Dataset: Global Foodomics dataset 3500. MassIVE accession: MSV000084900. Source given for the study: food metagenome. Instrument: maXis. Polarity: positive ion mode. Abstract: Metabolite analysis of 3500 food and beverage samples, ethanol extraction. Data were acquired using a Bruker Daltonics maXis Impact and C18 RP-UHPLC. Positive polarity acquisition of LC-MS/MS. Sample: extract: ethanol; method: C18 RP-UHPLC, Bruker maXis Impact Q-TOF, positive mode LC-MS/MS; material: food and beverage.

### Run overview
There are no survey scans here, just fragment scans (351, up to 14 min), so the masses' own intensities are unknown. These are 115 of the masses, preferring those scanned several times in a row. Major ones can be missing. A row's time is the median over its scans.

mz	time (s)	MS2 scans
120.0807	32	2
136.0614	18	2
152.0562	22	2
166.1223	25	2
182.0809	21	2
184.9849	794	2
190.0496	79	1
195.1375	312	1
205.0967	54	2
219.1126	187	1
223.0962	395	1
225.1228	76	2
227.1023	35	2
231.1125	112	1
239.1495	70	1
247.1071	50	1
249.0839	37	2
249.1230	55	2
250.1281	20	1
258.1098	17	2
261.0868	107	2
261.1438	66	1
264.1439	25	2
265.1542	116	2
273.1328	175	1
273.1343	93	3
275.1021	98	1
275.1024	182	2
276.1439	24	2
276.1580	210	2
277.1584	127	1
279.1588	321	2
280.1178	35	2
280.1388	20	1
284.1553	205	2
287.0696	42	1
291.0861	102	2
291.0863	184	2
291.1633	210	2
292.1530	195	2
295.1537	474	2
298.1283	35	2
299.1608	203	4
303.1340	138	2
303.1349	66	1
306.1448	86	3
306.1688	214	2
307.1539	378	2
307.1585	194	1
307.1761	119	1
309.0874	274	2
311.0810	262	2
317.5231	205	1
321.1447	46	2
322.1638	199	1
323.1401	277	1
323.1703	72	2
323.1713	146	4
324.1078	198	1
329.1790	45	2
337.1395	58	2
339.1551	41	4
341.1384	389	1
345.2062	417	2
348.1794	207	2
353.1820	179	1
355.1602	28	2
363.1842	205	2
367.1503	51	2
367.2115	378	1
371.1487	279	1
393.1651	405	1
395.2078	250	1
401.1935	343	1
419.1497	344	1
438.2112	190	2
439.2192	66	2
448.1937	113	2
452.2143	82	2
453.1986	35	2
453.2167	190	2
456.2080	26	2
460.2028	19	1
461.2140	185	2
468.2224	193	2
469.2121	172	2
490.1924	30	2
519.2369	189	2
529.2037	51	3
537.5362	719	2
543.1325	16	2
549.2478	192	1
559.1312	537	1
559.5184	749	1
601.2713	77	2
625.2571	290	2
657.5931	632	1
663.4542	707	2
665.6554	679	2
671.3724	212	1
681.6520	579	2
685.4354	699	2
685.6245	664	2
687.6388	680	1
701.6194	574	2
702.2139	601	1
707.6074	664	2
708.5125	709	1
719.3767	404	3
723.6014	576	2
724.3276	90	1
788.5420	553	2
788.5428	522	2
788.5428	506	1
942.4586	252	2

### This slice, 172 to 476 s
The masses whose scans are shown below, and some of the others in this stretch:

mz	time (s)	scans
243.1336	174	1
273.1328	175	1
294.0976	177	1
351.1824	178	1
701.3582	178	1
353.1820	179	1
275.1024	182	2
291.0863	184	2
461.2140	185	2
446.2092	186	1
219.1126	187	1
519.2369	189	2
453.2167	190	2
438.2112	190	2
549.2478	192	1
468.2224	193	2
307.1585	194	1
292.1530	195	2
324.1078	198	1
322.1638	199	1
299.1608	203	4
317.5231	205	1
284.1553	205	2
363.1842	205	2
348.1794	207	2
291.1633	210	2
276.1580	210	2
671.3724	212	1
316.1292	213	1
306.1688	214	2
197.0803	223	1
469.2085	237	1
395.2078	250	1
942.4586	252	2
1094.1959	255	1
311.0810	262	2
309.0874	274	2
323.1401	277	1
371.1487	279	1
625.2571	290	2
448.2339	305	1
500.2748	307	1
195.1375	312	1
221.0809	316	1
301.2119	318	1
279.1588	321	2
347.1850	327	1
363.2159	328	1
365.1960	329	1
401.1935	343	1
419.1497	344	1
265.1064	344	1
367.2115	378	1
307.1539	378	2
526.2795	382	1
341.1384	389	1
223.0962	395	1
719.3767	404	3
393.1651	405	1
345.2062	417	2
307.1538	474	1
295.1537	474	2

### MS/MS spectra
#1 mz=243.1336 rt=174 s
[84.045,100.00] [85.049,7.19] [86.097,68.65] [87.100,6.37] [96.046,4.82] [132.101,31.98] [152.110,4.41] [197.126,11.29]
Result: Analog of Pyroglutamylvaline (CC(C)C(NC(=O)C1CCC(=O)N1)C(=O)O); mass difference +14.0157, +CH2. 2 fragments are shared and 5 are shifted. So [M+H]+ of C11H18N2O4. Likely change: one more CH2 (methylated form or homolog). The link is tentative.
Peaks: 84.045 C4H6NO+ | 86.097 C5H12N+ | 132.101 C6H14NO2+

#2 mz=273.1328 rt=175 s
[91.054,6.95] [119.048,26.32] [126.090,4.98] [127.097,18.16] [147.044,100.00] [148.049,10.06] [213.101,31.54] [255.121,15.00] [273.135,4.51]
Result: Ion C14H17N4O2+, likely [M+H]+ of C14H16N4O2; structure open. Likely class: Cinnamic acids and derivatives.
Peaks: 91.054 C7H7+ | 119.048 C6H5N3+• | 126.090 C7H12NO+ | 127.097 C5H11N4+ | 147.044 C9H7O2+ | 213.101 C13H13N2O+ (loss of CH4N2O) | 273.135 precursor

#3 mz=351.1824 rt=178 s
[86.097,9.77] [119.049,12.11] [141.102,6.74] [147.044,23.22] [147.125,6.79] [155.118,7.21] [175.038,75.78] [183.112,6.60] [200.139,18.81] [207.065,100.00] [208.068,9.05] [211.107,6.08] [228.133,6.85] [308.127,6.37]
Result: Low-mass fragments fit 155.118 C8H15N2O+, 86.097 C5H12N+.

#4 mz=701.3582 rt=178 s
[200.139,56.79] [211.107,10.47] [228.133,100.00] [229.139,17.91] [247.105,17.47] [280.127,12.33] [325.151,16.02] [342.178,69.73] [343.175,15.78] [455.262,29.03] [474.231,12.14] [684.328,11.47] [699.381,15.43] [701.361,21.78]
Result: Neutral losses: NH3 to 684.328.

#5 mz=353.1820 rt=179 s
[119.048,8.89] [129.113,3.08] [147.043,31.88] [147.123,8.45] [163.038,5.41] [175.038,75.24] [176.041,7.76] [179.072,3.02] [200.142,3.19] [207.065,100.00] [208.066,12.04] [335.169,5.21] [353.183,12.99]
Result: Ion C16H25N4O5+, likely [M+H]+ of C16H24N4O5; structure open. Likely class: Cinnamic acids and derivatives.
Peaks: 147.043 C9H7O2+ | 147.123 C5H15N4O+ | 163.038 C9H7O3+ | 175.038 C10H7O3+ | 207.065 C11H11O4+ | 335.169 C16H23N4O4+ (loss of H2O) | 353.183 precursor
Candidates for C16H24N4O5 [M+H]+, with the chance of each: COc1cc(C=CC(=O)NCCC(O)CN=C(N)N)cc(OC)c1O (in silico) 0.15 | COc1cc(C=CC(=O)NCC(O)CCN=C(N)N)cc(OC)c1O (in silico) 0.03 | none of these 0.82

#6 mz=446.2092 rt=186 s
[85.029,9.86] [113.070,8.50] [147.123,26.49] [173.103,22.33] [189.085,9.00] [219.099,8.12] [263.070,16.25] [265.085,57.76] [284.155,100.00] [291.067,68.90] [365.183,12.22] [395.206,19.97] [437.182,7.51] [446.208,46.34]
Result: Neutral losses: C6H10O5 to 284.155. Low-mass fragments fit 147.123 C5H15N4O+, 113.070 C5H9N2O+, 85.029 C4H5O2+.

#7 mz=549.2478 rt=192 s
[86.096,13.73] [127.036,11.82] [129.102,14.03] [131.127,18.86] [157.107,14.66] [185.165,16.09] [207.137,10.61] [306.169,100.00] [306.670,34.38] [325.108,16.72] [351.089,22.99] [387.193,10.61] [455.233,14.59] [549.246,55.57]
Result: Neutral losses: C6H10O5 to 387.193. Low-mass fragments fit 86.096 C5H12N+.

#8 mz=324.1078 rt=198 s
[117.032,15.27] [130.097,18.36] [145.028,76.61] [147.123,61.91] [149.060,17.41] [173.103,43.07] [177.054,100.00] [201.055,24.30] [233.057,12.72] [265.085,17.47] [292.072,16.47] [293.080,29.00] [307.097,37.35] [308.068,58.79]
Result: Best ion formula, uncertain: C15H18NO7+. Much of the strong signal is not assigned to this ion.

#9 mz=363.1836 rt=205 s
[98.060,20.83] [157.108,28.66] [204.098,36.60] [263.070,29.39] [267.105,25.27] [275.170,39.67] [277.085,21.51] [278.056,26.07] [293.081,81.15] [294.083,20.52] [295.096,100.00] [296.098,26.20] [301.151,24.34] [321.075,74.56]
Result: Low-mass fragments fit 157.108 C6H13N4O+.

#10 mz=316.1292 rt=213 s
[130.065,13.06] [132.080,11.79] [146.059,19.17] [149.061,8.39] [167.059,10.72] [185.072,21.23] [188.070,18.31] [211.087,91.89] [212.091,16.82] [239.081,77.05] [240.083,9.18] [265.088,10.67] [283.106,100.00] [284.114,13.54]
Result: Best ion formula, uncertain: C16H18N3O4+.
Peaks: 130.065 C9H8N+ | 132.080 C9H10N+ | 146.059 C9H8NO+ | 185.072 C11H9N2O+ | 188.070 C11H10NO2+ | 211.087 C13H11N2O+ | 239.081 C14H11N2O2+ (loss of C2H7NO2)
Candidates for C16H17N3O4 [M+H]+, with the chance of each: PyroGlu-Trp, O=C1CCC(C(=O)NC(Cc2c[nH]c3ccccc23)C(=O)O)N1 0.21 | none of these 0.79

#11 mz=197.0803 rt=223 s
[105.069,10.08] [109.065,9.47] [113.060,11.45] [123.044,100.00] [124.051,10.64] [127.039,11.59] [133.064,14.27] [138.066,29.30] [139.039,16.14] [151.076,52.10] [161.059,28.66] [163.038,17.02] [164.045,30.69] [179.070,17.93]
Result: The ion is C10H13O4+.
Peaks: 105.069 C8H9+ (loss of C2H4O4) | 109.065 C7H9O+ (loss of C3H4O3) | 113.060 C6H9O2+ (loss of C4H4O2) | 123.044 C7H7O2+ (loss of C3H6O2) | 124.051 C7H8O2+• | 127.039 C6H7O3+ (loss of C4H6O) | 133.064 C9H9O+ (loss of CH2O2 + H2O) | 138.066 C8H10O2+• | 139.039 C7H7O3+ (loss of C3H6O) | 151.076 C9H11O2+ (loss of CH2O2) | 161.059 C10H9O2+ (loss of 2 H2O) | 163.038 C9H7O3+ | 164.045 C9H8O3+• | 179.070 C10H11O3+ (loss of H2O)

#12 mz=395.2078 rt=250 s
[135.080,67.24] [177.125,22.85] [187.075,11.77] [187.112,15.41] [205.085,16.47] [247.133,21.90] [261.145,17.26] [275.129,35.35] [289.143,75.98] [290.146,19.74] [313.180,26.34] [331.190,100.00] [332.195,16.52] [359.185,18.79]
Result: Ion C21H31O7+, likely [M+H]+ of C21H30O7; structure open. Likely class: Prenol lipids.
Peaks: 135.080 C9H11O+ | 187.075 C12H11O2+ | 187.112 C13H15O+ | 205.085 C12H13O3+ | 247.133 C15H19O3+ | 289.143 C17H21O4+ | 313.180 C20H25O3+ | 331.190 C20H27O4+ (loss of CH2O2 + H2O) | 359.185 C21H27O5+ (loss of 2 H2O)

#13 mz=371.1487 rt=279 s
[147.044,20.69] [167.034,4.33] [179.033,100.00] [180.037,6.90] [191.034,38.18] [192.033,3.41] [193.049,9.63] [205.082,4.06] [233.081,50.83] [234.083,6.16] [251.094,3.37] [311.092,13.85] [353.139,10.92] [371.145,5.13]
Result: Ion C21H23O6+, likely [M+H]+ of C21H22O6; structure open.
Peaks: 147.044 C9H7O2+ | 167.034 C8H7O4+ | 179.033 C9H7O4+ | 191.034 C10H7O4+ | 193.049 C10H9O4+ | 233.081 C13H13O4+ | 311.092 C18H15O5+ (loss of C3H8O) | 353.139 C21H21O5+ (loss of H2O) | 371.145 precursor

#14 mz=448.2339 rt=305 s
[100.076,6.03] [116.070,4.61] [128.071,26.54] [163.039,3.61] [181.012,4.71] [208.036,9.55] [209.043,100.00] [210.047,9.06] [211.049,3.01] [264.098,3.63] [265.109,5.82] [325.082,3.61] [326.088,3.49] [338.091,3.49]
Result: Low-mass fragments fit 128.071 C6H10NO2+, 100.076 C5H10NO+.

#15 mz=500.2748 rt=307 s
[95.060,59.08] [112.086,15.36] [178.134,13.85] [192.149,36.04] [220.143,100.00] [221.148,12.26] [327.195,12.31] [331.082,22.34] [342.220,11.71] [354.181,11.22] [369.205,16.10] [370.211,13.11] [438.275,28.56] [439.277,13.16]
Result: Low-mass fragments fit 112.086 C5H10N3+, 95.060 C5H7N2+. Formula candidates: C27H38N3O6+ 0.14.

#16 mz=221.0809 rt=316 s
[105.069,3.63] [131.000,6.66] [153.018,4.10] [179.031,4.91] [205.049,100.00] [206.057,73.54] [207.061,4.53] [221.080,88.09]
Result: The ion is C12H13O4+. Likely class: Benzopyrans.
Peaks: 153.018 C7H5O4+ (loss of C5H8) | 205.049 C11H9O4+ (loss of CH4) | 206.057 C11H10O4+• | 221.080 precursor

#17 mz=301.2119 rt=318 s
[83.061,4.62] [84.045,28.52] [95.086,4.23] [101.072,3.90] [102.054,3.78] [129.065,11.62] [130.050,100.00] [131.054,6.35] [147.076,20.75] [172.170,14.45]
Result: Putatively Gln-C10:0 (C15H28N2O4, [M+H]+): CCCCCCCCCC(=O)NC(CCC(N)=O)C(=O)O.
Peaks: 83.061 C4H7N2+ | 95.086 C7H11+ | 102.054 C4H8NO2+ | 129.065 C5H9N2O2+ | 130.050 C5H8NO3+ (*C(CCC(N)=O)C(=O)O) | 147.076 C5H11N2O3+ (*NC(CCC(N)=O)C(=O)O) | 172.170 C10H22NO+ (*NC(=O)CCCCCCCCC)

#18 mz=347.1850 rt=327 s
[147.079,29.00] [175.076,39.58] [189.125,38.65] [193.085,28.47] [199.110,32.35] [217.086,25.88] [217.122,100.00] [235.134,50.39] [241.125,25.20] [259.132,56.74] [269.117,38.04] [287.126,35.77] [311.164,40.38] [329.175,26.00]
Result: The ion is C20H27O5+.
Peaks: 147.079 C10H11O+ | 193.085 C11H13O3+ | 217.086 C13H13O3+ | 217.122 C14H17O2+ | 235.134 C14H19O3+ | 259.132 C16H19O3+ (loss of C4H8O2) | 269.117 C17H17O3+ | 287.126 C17H19O4+ (loss of C3H8O) | 311.164 C20H23O3+ (loss of 2 H2O) | 329.175 C20H25O4+ (loss of H2O)

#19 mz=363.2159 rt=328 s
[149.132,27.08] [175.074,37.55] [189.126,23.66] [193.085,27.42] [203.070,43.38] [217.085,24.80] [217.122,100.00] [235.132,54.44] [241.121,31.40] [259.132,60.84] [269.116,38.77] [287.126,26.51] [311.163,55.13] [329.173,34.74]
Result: Ion C21H31O5+, likely [M+H]+ of C21H30O5; structure open.
Peaks: 149.132 C11H17+ | 175.074 C11H11O2+ | 189.126 C13H17O+ | 193.085 C11H13O3+ | 203.070 C12H11O3+ | 217.085 C13H13O3+ | 217.122 C14H17O2+ | 235.132 C14H19O3+ | 259.132 C16H19O3+ | 311.163 C20H23O3+ | 329.173 C20H25O4+
Candidates for C21H30O5 [M+H]+, with the chance of each: Isohumulone, CC(C)=CCC(=O)C1(O)C(O)=C(C(=O)CC(C)C)C(=O)C1CC=C(C)C 0.28 | CC(C)C(=O)C1=C(O)C2(C)CC3C(CC(C(C)(C)O)C3(C)C)(C1=O)C2=O 0.09 | CCC(C)C(=O)C1=C(O)C(O)(C(=O)CC=C(C)C)C(CC=C(C)C)C1=O 0.05 | CC(C)=CCC12CC(C(C)(C)O)C(C)(C(=O)C(C(=O)C(C)C)=C1O)C2=O 0.04 | none of these 0.54

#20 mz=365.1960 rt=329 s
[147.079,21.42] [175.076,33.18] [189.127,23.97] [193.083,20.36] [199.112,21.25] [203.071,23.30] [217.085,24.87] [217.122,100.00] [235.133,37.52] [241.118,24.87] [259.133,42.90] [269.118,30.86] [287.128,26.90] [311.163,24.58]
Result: Ion C20H29O6+, likely [M+H]+ of C20H28O6; structure open.
Peaks: 175.076 C11H11O2+ | 189.127 C13H17O+ | 199.112 C14H15O+ | 203.071 C12H11O3+ | 217.085 C13H13O3+ | 217.122 C14H17O2+ | 235.133 C14H19O3+ | 259.133 C16H19O3+ | 269.118 C17H17O3+ | 287.128 C17H19O4+ | 311.163 C20H23O3+ (loss of 3 H2O)
Candidates for C20H28O6 [M+H]+, with the chance of each: CC(C)C(=O)C1=C(O)C2(O)C(=O)CC3C(C)(C)C(C(C)(C)O)CC32C1=O 0.19 | none of these 0.81

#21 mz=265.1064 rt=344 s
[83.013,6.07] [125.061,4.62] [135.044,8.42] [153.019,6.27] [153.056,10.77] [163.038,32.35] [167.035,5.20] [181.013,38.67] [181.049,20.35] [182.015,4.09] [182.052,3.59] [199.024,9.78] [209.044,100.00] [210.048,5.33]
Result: Ion C14H17O5+, likely [M+H]+ of C14H16O5; structure open. Likely class: Benzopyrans.
Peaks: 83.013 C4H3O2+ | 135.044 C8H7O2+ | 153.019 C7H5O4+ | 163.038 C9H7O3+ | 181.013 C8H5O5+ (loss of C6H12) | 181.049 C9H9O4+ (loss of C5H8O) | 209.044 C10H9O5+ (loss of C4H8)

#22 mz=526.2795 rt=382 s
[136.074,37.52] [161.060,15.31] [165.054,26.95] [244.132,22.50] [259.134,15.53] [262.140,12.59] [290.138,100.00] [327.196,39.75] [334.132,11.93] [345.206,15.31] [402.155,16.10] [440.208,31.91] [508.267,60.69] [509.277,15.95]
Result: Neutral losses: H2O to 508.267.

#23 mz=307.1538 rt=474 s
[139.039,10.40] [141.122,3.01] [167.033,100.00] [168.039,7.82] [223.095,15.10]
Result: Best ion formula, uncertain: C17H23O5+.
Peaks: 139.039 C7H7O3+ | 167.033 C8H7O4+ | 223.095 C12H15O4+ (loss of C5H8O)

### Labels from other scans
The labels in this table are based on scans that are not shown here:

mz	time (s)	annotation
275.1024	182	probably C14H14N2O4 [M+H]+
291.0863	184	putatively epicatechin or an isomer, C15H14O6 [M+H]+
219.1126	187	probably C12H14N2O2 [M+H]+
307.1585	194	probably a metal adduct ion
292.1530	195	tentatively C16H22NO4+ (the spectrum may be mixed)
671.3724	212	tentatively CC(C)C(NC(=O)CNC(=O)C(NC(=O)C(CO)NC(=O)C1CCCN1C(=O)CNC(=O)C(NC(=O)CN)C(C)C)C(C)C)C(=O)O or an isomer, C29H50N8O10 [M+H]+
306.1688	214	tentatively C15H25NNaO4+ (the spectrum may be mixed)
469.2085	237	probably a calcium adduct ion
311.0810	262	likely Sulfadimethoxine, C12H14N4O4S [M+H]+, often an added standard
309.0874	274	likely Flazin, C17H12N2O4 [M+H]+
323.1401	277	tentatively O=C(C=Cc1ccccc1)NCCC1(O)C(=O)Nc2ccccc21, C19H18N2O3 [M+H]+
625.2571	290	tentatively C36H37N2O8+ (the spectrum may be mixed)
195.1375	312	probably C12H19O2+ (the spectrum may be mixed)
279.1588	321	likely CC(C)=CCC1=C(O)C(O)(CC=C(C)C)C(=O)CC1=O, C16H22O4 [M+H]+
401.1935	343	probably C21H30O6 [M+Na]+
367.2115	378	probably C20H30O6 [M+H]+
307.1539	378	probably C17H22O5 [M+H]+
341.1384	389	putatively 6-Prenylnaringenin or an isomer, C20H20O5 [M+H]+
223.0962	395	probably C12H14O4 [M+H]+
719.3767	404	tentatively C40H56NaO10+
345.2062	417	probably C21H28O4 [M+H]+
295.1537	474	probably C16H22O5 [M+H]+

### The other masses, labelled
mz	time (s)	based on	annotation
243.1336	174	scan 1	probably C11H18N2O4 [M+H]+
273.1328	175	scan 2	probably C14H16N4O2 [M+H]+
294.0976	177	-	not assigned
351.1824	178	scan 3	not assigned
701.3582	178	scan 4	not assigned
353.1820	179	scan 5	probably C16H24N4O5 [M+H]+
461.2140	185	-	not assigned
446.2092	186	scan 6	not assigned
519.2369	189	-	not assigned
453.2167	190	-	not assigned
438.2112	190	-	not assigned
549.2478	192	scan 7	not assigned
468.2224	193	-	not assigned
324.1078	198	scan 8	tentatively C15H18NO7+ (the spectrum may be mixed)
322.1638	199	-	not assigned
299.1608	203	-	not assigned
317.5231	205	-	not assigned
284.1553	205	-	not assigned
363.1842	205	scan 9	not assigned
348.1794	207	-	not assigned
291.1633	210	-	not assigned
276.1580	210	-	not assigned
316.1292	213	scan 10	tentatively C16H18N3O4+
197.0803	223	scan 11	C10H13O4+
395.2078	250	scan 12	probably C21H30O7 [M+H]+
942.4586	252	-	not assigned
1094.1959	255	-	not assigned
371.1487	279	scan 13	probably C21H22O6 [M+H]+
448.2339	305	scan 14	not assigned
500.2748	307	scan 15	not assigned
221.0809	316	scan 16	C12H13O4+
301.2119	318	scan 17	putatively Gln-C10:0, C15H28N2O4 [M+H]+
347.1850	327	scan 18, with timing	probably [M+H-H2O]+ of the molecule that gives 365.1960 (C20H28O6)
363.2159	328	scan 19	probably C21H30O5 [M+H]+
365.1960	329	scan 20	probably C20H28O6 [M+H]+
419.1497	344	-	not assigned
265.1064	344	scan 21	probably C14H16O5 [M+H]+
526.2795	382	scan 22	not assigned
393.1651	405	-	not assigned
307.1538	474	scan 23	tentatively C17H23O5+

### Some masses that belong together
- At 329 s, 2 masses probably come from one molecule, C20H28O6: 365.1960 [M+H]+ and 347.1850 [M+H-H2O]+.